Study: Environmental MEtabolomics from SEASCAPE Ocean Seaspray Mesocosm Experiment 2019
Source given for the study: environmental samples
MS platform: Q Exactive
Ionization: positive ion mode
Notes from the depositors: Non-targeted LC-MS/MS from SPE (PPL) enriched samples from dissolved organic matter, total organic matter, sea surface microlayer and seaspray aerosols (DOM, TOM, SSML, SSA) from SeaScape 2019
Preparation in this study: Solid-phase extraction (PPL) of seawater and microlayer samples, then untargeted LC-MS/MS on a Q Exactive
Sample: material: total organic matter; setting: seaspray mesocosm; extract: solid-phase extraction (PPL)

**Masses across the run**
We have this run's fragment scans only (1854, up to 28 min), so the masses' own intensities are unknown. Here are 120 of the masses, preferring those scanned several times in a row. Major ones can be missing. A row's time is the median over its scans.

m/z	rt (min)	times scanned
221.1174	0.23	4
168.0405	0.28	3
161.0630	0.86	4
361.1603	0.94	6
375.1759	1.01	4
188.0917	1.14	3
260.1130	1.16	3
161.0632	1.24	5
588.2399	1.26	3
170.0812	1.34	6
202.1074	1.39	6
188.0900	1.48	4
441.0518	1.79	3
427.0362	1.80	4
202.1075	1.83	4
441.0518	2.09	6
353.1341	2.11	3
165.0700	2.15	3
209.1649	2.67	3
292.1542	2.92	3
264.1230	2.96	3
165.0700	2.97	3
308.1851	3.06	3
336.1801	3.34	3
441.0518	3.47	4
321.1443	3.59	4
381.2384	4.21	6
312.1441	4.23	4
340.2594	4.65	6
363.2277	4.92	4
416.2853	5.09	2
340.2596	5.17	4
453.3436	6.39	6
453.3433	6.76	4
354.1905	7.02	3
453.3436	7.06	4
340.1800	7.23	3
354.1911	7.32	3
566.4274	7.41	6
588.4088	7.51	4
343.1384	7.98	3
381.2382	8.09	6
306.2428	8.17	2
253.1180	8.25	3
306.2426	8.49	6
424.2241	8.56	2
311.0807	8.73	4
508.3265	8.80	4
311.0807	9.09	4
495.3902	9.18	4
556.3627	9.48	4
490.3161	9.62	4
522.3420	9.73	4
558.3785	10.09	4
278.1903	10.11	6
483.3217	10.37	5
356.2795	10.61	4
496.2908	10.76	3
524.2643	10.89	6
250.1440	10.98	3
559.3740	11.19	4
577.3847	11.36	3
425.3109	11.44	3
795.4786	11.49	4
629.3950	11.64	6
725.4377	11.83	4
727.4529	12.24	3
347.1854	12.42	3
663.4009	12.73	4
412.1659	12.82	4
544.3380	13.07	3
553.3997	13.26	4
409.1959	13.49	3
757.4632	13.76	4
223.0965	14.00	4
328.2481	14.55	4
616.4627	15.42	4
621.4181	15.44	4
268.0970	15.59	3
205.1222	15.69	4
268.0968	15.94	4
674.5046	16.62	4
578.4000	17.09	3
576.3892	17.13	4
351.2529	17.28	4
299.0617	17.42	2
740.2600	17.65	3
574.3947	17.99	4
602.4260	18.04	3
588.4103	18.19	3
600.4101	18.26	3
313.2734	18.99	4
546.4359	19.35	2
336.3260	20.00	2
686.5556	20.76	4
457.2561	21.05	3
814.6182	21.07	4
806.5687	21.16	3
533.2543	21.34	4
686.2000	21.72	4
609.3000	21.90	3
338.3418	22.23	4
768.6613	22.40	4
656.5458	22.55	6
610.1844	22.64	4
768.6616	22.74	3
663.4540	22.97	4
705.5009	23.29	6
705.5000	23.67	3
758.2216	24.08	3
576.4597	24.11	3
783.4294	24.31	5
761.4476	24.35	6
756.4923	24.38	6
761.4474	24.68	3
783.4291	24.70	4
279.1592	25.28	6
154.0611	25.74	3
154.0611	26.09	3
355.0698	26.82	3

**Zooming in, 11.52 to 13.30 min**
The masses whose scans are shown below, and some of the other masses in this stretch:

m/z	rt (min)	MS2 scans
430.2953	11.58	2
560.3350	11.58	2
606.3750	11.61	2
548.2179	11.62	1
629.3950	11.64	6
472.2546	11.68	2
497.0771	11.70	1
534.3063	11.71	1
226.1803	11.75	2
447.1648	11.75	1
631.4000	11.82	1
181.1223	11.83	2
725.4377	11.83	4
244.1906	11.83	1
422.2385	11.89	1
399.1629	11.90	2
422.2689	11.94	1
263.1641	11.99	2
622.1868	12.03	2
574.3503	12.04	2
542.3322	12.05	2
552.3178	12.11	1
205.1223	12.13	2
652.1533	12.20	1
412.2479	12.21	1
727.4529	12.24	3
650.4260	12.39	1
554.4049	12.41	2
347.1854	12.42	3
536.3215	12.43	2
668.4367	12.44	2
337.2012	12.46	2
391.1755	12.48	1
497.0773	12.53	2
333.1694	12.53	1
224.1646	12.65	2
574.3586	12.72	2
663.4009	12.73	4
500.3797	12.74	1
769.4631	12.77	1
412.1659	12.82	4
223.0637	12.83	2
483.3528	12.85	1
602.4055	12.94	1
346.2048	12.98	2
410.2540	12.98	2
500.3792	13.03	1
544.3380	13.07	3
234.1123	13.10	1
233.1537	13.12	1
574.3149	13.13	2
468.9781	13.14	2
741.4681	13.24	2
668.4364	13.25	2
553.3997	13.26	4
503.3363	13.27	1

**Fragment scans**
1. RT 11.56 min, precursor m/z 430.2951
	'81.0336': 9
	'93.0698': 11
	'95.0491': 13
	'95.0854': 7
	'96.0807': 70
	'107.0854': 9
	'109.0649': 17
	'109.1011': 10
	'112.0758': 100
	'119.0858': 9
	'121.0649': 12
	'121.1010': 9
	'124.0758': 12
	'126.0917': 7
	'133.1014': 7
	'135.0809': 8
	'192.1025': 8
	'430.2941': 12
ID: Composition C26H40NO4+; not identified further. Confidence 1.00.
Assigned peaks:
- 430.2941 = precursor
- 192.1025 = C11H14NO2+
- 135.0809 = C9H11O+
- 133.1014 = C10H13+
- 126.0917 = C7H12NO+
- 124.0758 = C7H10NO+
- 121.1010 = C9H13+
- 121.0649 = C8H9O+
- 119.0858 = C9H11+
- 112.0758 = C6H10NO+
- 109.1011 = C8H13+
- 109.0649 = C7H9O+
- 107.0854 = C8H11+
- 96.0807 = C6H10N+
- 95.0854 = C7H11+
- 95.0491 = C6H7O+
- 93.0698 = C7H9+
- 81.0336 = C5H5O+

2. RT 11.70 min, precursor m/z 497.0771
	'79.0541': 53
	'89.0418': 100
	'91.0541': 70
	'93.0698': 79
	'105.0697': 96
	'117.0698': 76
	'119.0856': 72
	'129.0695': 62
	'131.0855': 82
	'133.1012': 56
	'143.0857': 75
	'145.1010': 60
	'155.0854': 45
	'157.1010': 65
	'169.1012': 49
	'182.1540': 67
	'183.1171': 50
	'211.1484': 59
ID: Fragments with one fitting formula: 169.1012 C13H13+, 157.1010 C12H13+, 155.0854 C12H11+, 145.1010 C11H13+, 143.0857 C11H11+, 133.1012 C10H13+, 131.0855 C10H11+, 129.0695 C10H9+, 119.0856 C9H11+, 117.0698 C9H9+, 105.0697 C8H9+, 93.0698 C7H9+, 91.0541 C7H7+, 79.0541 C6H7+. Formula: undetermined. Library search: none.

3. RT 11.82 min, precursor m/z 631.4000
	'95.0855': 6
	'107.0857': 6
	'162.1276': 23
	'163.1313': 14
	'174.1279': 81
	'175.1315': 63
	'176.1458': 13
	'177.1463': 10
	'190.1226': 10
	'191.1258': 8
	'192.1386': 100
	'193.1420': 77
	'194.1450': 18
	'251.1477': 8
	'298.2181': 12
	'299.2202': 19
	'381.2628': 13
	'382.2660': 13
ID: Fragments with one fitting formula: 174.1279 C12H16N+, 162.1276 C11H16N+, 107.0857 C8H11+, 95.0855 C7H11+. Formula: undetermined. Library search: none.

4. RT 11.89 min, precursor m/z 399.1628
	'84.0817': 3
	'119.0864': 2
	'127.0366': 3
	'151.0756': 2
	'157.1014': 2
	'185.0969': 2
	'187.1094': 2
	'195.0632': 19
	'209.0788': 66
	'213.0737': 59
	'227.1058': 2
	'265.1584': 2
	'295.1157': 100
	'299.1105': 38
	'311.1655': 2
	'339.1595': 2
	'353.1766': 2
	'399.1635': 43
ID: Ion C17H28NaO9+, likely [M+Na]+ of C17H28O9; structure open. Confidence 0.98.
Possible structures for C17H28O9 [M+Na]+ (probability):
- COC(=O)CC(C)OC(=O)CC(C)OC(=O)CC(C)OC(=O)CC(C)O (in silico): 20%
- not listed: 80%
Assigned peaks:
- 399.1635 = precursor
- 299.1105 = C12H20NaO7+ (C5H8O2 lost)
- 295.1157 = C13H20NaO6+ (C4H8O3 lost)
- 213.0737 = C8H14NaO5+ (C9H14O4 lost)
- 209.0788 = C9H14NaO4+ (C8H14O5 lost)
- 195.0632 = C8H12NaO4+

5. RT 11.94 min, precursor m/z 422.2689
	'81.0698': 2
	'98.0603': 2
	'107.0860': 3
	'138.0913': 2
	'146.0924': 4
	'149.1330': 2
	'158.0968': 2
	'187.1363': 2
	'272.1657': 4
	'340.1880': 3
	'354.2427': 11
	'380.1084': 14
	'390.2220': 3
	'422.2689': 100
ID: Fragments with one fitting formula: 146.0924 C5H12N3O2+, 138.0913 C8H12NO+, 98.0603 C5H8NO+, 81.0698 C6H9+. Formula: undetermined. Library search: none.

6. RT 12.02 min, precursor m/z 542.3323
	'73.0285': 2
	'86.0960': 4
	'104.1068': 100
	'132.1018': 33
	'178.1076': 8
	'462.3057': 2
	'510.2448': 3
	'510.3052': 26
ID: Best ion formula, uncertain: C28H48NO9+. Confidence 0.58.
Assigned peaks:
- 510.3052 = C27H44NO8+ (CH4O lost)
- 178.1076 = C7H16NO4+
- 132.1018 = C6H14NO2+
- 104.1068 = C5H14NO+

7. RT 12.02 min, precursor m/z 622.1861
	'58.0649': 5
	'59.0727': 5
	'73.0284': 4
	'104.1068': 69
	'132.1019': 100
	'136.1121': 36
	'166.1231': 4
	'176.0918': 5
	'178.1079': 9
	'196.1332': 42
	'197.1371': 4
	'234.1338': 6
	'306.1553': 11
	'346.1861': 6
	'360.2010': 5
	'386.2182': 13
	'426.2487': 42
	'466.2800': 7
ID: Fragments with one fitting formula: 136.1121 C9H14N+, 132.1019 C6H14NO2+, 104.1068 C5H14NO+, 58.0649 C3H8N+. Formula: undetermined. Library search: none.

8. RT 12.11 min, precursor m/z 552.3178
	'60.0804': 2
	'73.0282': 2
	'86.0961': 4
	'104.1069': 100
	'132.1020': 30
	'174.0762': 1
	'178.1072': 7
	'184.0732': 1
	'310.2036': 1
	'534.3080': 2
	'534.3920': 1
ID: Fragments with one fitting formula: 132.1020 C6H14NO2+, 104.1069 C5H14NO+. Formula: undetermined. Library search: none.

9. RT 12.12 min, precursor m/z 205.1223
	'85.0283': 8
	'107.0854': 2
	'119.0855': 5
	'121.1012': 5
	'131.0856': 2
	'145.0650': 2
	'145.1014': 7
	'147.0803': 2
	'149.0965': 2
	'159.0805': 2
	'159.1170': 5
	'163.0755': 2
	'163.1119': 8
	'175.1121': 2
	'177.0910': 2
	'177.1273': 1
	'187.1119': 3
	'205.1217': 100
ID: Composition C13H17O2+; not identified further. Confidence 1.00.
Assigned peaks:
- 205.1217 = precursor
- 187.1119 = C13H15O+ (H2O lost)
- 177.1273 = C12H17O+ (CO lost)
- 177.0910 = C11H13O2+ (C2H4 lost)
- 175.1121 = C12H15O+ (CH2O lost)
- 163.1119 = C11H15O+ (C2H2O lost)
- 163.0755 = C10H11O2+ (C3H6 lost)
- 159.1170 = C12H15+ (CH2O2 lost)
- 159.0805 = C11H11O+ (C2H6O lost)
- 149.0965 = C10H13O+ (C3H4O lost)
- 147.0803 = C10H11O+ (C3H6O lost)
- 145.1014 = C11H13+ (C2H4O2 lost)
- 145.0650 = C10H9O+ (C3H8O lost)
- 131.0856 = C10H11+ (C3H6O2 lost)
- 121.1012 = C9H13+ (C4H4O2 lost)
- 119.0855 = C9H11+ (C4H6O2 lost)
- 107.0854 = C8H11+ (C5H6O2 lost)
- 85.0283 = C4H5O2+ (C9H12 lost)

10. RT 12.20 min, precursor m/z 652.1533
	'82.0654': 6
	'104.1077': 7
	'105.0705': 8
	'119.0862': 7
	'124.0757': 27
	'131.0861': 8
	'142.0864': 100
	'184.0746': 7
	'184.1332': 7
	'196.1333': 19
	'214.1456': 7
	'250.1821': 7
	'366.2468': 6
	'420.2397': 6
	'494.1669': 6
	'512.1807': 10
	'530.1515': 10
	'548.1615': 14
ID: Fragments with one fitting formula: 142.0864 C7H12NO2+, 124.0757 C7H10NO+, 82.0654 C5H8N+. Formula: undetermined. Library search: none.

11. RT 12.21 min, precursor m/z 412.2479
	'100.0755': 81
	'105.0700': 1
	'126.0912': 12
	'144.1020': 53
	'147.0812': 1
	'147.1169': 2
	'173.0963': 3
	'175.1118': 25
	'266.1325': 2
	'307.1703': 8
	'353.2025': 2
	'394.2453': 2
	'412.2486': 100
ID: Ion C25H34NO4+, likely [M+H]+ of C25H33NO4; structure open. Confidence 0.95.
Assigned peaks:
- 412.2486 = precursor
- 175.1118 = C12H15O+
- 144.1020 = C7H14NO2+
- 126.0912 = C7H12NO+
- 100.0755 = C5H10NO+

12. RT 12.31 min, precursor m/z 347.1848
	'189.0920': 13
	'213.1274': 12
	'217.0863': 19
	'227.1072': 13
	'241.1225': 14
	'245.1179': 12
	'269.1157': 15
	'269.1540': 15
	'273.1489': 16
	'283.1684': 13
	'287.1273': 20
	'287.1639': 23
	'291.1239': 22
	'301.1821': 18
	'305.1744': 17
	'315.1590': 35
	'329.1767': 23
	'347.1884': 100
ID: Mass differences fit CH4O to 315.1590, C2H2O to 305.1744, C2H4O2 to 287.1639, CH2O2 + H2O to 283.1684. Formula: undetermined. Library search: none.

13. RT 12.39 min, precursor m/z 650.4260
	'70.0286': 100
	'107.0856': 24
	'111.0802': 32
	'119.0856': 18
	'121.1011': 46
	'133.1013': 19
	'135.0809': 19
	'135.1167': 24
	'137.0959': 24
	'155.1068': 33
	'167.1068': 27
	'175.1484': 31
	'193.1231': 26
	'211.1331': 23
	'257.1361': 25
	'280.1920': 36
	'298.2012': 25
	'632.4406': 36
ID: Composition C36H60NO9+; not identified further. Confidence 0.93.
Assigned peaks:
- 298.2012 = C16H28NO4+
- 211.1331 = C12H19O3+
- 193.1231 = C12H17O2+
- 175.1484 = C13H19+
- 167.1068 = C10H15O2+
- 155.1068 = C9H15O2+
- 137.0959 = C9H13O+
- 135.1167 = C10H15+
- 135.0809 = C9H11O+
- 133.1013 = C10H13+
- 121.1011 = C9H13+
- 119.0856 = C9H11+
- 111.0802 = C7H11O+
- 107.0856 = C8H11+
- 70.0286 = C3H4NO+

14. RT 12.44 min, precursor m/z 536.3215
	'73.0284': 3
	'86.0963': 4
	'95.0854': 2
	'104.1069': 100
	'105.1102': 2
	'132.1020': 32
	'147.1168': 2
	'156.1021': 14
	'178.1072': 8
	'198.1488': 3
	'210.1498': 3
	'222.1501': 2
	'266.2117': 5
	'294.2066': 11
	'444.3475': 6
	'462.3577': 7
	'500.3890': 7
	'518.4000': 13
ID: Ranked ion formulas (unconfirmed): C29H46NO8+, score 0.66. Under C29H46NO8+: fragments: 294.2066 C17H28NO3+, 266.2117 C16H28NO2+, 178.1072 C7H16NO4+, 156.1021 C8H14NO2+. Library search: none.

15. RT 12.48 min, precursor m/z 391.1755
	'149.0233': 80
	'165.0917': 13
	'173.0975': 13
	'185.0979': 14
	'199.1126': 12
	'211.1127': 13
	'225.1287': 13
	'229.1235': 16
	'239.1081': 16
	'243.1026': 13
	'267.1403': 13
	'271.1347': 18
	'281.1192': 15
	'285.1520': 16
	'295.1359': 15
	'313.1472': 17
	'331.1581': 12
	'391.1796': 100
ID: Mass differences fit C6H10O5 to 229.1235, C6H12O6 to 211.1127. Formula: undetermined. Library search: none.

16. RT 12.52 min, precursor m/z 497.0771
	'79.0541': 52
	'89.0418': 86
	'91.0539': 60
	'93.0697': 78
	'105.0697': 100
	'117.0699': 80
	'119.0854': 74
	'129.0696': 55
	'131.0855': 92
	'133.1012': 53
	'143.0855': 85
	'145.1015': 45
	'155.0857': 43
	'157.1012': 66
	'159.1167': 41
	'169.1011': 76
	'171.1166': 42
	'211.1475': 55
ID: Fragments with one fitting formula: 171.1166 C13H15+, 169.1011 C13H13+, 159.1167 C12H15+, 157.1012 C12H13+, 155.0857 C12H11+, 145.1015 C11H13+, 143.0855 C11H11+, 133.1012 C10H13+, 131.0855 C10H11+, 129.0696 C10H9+, 119.0854 C9H11+, 117.0699 C9H9+, 105.0697 C8H9+, 93.0697 C7H9+, 91.0539 C7H7+, 79.0541 C6H7+. Formula: undetermined. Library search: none.

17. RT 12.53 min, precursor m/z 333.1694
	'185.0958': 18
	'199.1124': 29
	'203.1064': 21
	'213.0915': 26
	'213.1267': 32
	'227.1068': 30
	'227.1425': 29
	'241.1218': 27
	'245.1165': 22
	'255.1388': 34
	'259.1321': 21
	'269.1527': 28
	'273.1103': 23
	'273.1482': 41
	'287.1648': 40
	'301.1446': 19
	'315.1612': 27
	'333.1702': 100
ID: Composition C19H25O5+; not identified further. Confidence 1.00.
Assigned peaks:
- 333.1702 = precursor
- 287.1648 = C18H23O3+ (CH2O2 lost)
- 273.1482 = C17H21O3+ (C2H4O2 lost)
- 269.1527 = C18H21O2+ (CH2O2 + H2O lost)
- 259.1321 = C16H19O3+ (C3H6O2 lost)
- 255.1388 = C17H19O2+ (C2H6O3 lost)
- 245.1165 = C15H17O3+ (C4H8O2 lost)
- 241.1218 = C16H17O2+ (C3H8O3 lost)
- 227.1425 = C16H19O+ (C3H6O4 lost)
- 227.1068 = C15H15O2+ (C4H10O3 lost)
- 213.1267 = C15H17O+ (C4H8O4 lost)
- 213.0915 = C14H13O2+ (C5H12O3 lost)
- 203.1064 = C13H15O2+ (C6H10O3 lost)
- 199.1124 = C14H15O+ (C5H10O4 lost)
- 185.0958 = C13H13O+ (C6H12O4 lost)

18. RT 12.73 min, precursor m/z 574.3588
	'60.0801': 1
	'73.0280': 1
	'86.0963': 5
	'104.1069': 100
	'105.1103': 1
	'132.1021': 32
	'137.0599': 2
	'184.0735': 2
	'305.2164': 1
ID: Ranked ion formulas (unconfirmed): C29H52NO10+, score 0.84. Under C29H52NO10+: fragment formulas: 132.1021 C6H14NO2+, 104.1069 C5H14NO+, 86.0963 C5H12N+. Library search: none.

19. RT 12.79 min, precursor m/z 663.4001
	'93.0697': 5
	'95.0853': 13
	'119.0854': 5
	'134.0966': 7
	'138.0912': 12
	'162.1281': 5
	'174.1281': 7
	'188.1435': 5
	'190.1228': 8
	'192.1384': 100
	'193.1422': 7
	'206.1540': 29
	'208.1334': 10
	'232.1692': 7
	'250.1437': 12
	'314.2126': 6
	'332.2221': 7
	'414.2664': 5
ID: Fragments with one fitting formula: 174.1281 C12H16N+, 138.0912 C8H12NO+, 134.0966 C9H12N+, 95.0853 C7H11+. Ranked ion formulas (unconfirmed): C39H55N2O7+, score 0.29. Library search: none.

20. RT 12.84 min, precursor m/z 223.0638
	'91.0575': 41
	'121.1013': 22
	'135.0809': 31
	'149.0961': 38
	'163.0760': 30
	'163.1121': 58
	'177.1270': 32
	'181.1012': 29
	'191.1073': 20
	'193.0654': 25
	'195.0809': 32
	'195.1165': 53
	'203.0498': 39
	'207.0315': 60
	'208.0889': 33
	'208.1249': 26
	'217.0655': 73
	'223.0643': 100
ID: Formula: undetermined. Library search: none.

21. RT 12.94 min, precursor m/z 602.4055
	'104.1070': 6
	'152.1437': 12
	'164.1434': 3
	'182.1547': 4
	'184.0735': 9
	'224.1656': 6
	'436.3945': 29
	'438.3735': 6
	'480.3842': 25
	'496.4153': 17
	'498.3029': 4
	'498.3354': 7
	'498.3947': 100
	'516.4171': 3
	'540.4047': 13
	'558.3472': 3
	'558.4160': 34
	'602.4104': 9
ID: Mass differences fit CO2 to 558.4160. Ranked ion formulas (unconfirmed): C35H56NO7+, score 0.78. Under C35H56NO7+: peaks explained: 558.4160 C34H56NO5+, 540.4047 C34H54NO4+, 498.3947 C32H52NO3+, 498.3354 C34H44NO2+, 496.4153 C33H54NO2+, 480.3842 C32H50NO2+, 438.3735 C30H48NO+, 436.3945 C31H50N+, 182.1547 C11H20NO+, 152.1437 C10H18N+, 104.1070 C5H14NO+. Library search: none.

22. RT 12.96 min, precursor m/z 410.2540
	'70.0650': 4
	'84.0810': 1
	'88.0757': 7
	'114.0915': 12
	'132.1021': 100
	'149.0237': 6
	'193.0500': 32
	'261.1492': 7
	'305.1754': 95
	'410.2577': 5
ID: Ion C22H36NO6+, likely [M+H]+ of C22H35NO6; structure open. Confidence 0.95.
Possible structures for C22H35NO6 [M+H]+ (probability):
- CCCCCCCCOC(=O)c1ccc(C(=O)OCCN(CCO)CCO)cc1 (in silico): 14%
- not listed: 86%
Assigned peaks:
- 410.2577 = precursor
- 305.1754 = C18H25O4+ (C4H11NO2 lost)
- 261.1492 = C16H21O3+ (C6H15NO3 lost)
- 193.0500 = C10H9O4+
- 149.0237 = C8H5O3+
- 132.1021 = C6H14NO2+
- 114.0915 = C6H12NO+
- 88.0757 = C4H10NO+
- 70.0650 = C4H8N+

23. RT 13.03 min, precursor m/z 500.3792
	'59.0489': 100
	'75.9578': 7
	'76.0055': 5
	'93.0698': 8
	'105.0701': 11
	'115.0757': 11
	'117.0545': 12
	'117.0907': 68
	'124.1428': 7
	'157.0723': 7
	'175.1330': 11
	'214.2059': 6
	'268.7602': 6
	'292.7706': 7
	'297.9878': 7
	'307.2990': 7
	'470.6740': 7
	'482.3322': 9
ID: [M+NH4]+ of C24H50O9; best candidate, uncertain: PPG (8), CC(O)COC(C)COC(C)COC(C)COC(C)COC(C)COC(C)COC(C)CO. Confidence 0.68.
Possible structures for C24H50O9 [M+NH4]+ (probability):
- PPG (8), CC(O)COC(C)COC(C)COC(C)COC(C)COC(C)COC(C)COC(C)CO: 68%
- CC(O)COC(C)COC(C)COC(C)COCC(C)OCC(C)OCC(C)OCC(C)O: 6%
- not listed: 26%
Assigned peaks:
- 307.2990 = C21H39O+
- 175.1330 = C9H19O3+
- 117.0907 = C6H13O2+
- 117.0545 = C5H9O3+
- 115.0757 = C6H11O2+
- 105.0701 = C8H9+
- 93.0698 = C7H9+
- 59.0489 = C3H7O+

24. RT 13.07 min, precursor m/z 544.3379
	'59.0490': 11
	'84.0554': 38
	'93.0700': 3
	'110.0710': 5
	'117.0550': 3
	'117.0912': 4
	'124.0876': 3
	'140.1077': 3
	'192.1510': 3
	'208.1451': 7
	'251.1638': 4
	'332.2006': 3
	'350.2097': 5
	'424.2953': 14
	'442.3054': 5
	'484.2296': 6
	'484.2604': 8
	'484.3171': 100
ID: Ion C30H46N3O6+, likely [M+H]+ of C30H45N3O6; structure open. Confidence 0.83.
Assigned peaks:
- 484.3171 = C28H42N3O4+ (C2H4O2 lost)
- 442.3054 = C26H40N3O3+ (C4H6O3 lost)
- 424.2953 = C26H38N3O2+ (C4H8O4 lost)
- 251.1638 = C15H23O3+
- 208.1451 = C11H18N3O+
- 117.0912 = C6H13O2+
- 110.0710 = C5H8N3+
- 84.0554 = C3H6N3+
- 59.0490 = C3H7O+

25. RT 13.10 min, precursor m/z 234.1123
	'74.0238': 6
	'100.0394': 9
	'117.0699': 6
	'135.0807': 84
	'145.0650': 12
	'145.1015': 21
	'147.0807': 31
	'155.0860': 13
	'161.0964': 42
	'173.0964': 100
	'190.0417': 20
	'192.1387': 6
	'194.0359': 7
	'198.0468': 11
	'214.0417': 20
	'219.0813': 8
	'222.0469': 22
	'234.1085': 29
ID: Composition C13H16NO3+; not identified further. Confidence 1.00. Likely class: Phenol ethers.
Assigned peaks:
- 173.0964 = C12H13O+ (CH3NO2 lost)
- 161.0964 = C11H13O+ (C2H3NO2 lost)
- 155.0860 = C12H11+ (CH5NO3 lost)
- 147.0807 = C10H11O+ (C3H5NO2 lost)
- 145.1015 = C11H13+ (C2H3NO3 lost)
- 145.0650 = C10H9O+ (C3H7NO2 lost)
- 135.0807 = C9H11O+ (C4H5NO2 lost)
- 117.0699 = C9H9+ (C4H7NO3 lost)
- 100.0394 = C4H6NO2+ (C9H10O lost)
- 74.0238 = C2H4NO2+ (C11H12O lost)

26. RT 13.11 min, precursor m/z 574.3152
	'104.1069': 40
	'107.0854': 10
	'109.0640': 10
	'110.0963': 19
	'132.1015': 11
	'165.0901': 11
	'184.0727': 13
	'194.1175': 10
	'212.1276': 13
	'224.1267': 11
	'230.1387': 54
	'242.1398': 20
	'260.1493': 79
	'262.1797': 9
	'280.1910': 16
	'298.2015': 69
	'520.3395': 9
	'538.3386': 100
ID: Mass differences fit HCl to 538.3386. Fragments with one fitting formula: 132.1015 C6H14NO2+, 110.0963 C7H12N+, 107.0854 C8H11+, 104.1069 C5H14NO+. Formula: undetermined. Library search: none.

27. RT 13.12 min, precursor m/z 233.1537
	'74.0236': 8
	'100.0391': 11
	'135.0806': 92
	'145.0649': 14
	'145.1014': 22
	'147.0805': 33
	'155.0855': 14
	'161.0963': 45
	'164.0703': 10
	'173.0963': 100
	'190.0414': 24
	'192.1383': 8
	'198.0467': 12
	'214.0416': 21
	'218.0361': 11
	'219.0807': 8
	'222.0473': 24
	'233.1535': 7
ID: Composition C15H21O2+; not identified further. Confidence 0.98.
Possible structures for C15H20O2 [M+H]+ (probability):
- Anthracophyllone, CC1CCC(=O)C2=CC(=O)C3C(C3(C)C)C21C: 10%
- not listed: 90%
Assigned peaks:
- 233.1535 = precursor
- 173.0963 = C12H13O+ (C3H8O lost)
- 161.0963 = C11H13O+ (C4H8O lost)
- 155.0855 = C12H11+
- 147.0805 = C10H11O+ (C5H10O lost)
- 145.1014 = C11H13+ (C4H8O2 lost)
- 145.0649 = C10H9O+ (C5H12O lost)
- 135.0806 = C9H11O+ (C6H10O lost)

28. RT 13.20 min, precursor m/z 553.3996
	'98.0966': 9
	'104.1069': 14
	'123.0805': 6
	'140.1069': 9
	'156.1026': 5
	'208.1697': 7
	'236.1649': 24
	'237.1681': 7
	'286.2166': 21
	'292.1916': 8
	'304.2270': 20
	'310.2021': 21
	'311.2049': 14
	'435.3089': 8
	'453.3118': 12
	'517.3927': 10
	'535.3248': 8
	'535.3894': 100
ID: Composition C34H53N2O4+; not identified further. This scan alone may not settle the call. Confidence 0.95.
Possible structures for C34H52N2O4 [M+H]+ (probability):
- CCCCCCOc1ccc(C(CCCCCCCCC(=NO)c2ccc(OCCCCCC)cc2)=NO)cc1: 30%
- not listed: 70%
Assigned peaks:
- 535.3894 = C34H51N2O3+ (H2O lost)
- 453.3118 = C28H41N2O3+ (C6H12O lost)
- 304.2270 = C19H30NO2+
- 286.2166 = C19H28NO+
- 236.1649 = C14H22NO2+
- 208.1697 = C13H22NO+
- 156.1026 = C8H14NO2+
- 140.1069 = C8H14NO+
- 123.0805 = C8H11O+
- 104.1069 = C5H14NO+
- 98.0966 = C6H12N+

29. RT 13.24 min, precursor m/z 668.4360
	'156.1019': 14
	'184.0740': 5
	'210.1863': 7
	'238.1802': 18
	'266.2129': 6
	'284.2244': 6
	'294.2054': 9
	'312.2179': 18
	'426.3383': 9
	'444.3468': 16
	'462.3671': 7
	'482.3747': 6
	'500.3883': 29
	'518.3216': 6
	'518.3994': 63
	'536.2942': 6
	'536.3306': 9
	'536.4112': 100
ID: Best ion formula, uncertain: C36H62NO10+. This scan alone may not settle the call. Confidence 0.74.
Assigned peaks:
- 518.3994 = C35H52NO2+
- 500.3883 = C35H50NO+
- 444.3468 = C28H46NO3+
- 294.2054 = C17H28NO3+
- 238.1802 = C14H24NO2+
- 156.1019 = C8H14NO2+

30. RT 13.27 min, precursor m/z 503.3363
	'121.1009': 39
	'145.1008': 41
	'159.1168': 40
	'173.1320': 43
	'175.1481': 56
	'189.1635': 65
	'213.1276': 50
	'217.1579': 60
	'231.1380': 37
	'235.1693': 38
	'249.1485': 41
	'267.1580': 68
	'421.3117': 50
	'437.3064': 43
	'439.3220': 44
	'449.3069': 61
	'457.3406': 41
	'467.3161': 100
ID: Mass differences fit 2 H2O to 467.3161. Fragments with one fitting formula: 173.1320 C13H17+, 159.1168 C12H15+, 145.1008 C11H13+, 121.1009 C9H13+. Formula: undetermined. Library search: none.

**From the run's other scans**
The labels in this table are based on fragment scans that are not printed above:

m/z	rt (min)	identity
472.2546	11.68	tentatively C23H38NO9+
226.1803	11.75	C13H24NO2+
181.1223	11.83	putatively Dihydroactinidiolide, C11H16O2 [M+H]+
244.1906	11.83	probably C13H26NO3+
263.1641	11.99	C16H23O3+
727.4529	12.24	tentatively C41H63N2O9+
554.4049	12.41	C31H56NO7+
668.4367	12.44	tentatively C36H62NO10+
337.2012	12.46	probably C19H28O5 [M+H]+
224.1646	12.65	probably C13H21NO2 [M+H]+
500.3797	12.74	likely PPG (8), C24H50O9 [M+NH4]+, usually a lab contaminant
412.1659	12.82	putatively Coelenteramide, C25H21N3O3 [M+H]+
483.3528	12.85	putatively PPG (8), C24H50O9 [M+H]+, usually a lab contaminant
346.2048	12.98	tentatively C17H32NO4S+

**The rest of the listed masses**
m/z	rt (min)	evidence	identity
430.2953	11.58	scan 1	C26H40NO4+
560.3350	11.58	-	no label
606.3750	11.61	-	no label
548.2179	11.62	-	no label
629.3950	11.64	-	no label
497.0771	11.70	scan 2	no label
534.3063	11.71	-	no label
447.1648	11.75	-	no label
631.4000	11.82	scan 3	no label
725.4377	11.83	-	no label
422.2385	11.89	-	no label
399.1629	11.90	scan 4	probably C17H28O9 [M+Na]+
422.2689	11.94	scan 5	no label
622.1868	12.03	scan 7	no label
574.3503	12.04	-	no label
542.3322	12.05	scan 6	tentatively C28H48NO9+
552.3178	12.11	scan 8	no label
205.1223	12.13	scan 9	C13H17O2+
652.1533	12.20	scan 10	no label
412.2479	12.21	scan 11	probably C25H33NO4 [M+H]+
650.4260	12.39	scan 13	C36H60NO9+
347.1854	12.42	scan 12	no label
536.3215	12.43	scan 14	no label
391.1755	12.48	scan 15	no label
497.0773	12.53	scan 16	no label
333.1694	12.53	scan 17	C19H25O5+
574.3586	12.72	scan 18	no label
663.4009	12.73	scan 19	no label
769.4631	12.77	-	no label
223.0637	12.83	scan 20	no label
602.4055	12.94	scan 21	no label
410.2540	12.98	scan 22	probably C22H35NO6 [M+H]+
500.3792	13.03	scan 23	tentatively PPG (8), C24H50O9 [M+NH4]+, usually a lab contaminant
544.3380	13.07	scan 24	probably C30H45N3O6 [M+H]+
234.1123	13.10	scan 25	C13H16NO3+
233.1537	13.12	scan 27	C15H21O2+
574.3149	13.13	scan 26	no label
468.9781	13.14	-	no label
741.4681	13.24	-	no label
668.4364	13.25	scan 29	tentatively C36H62NO10+
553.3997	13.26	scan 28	probably C34H53N2O4+
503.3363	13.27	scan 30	no label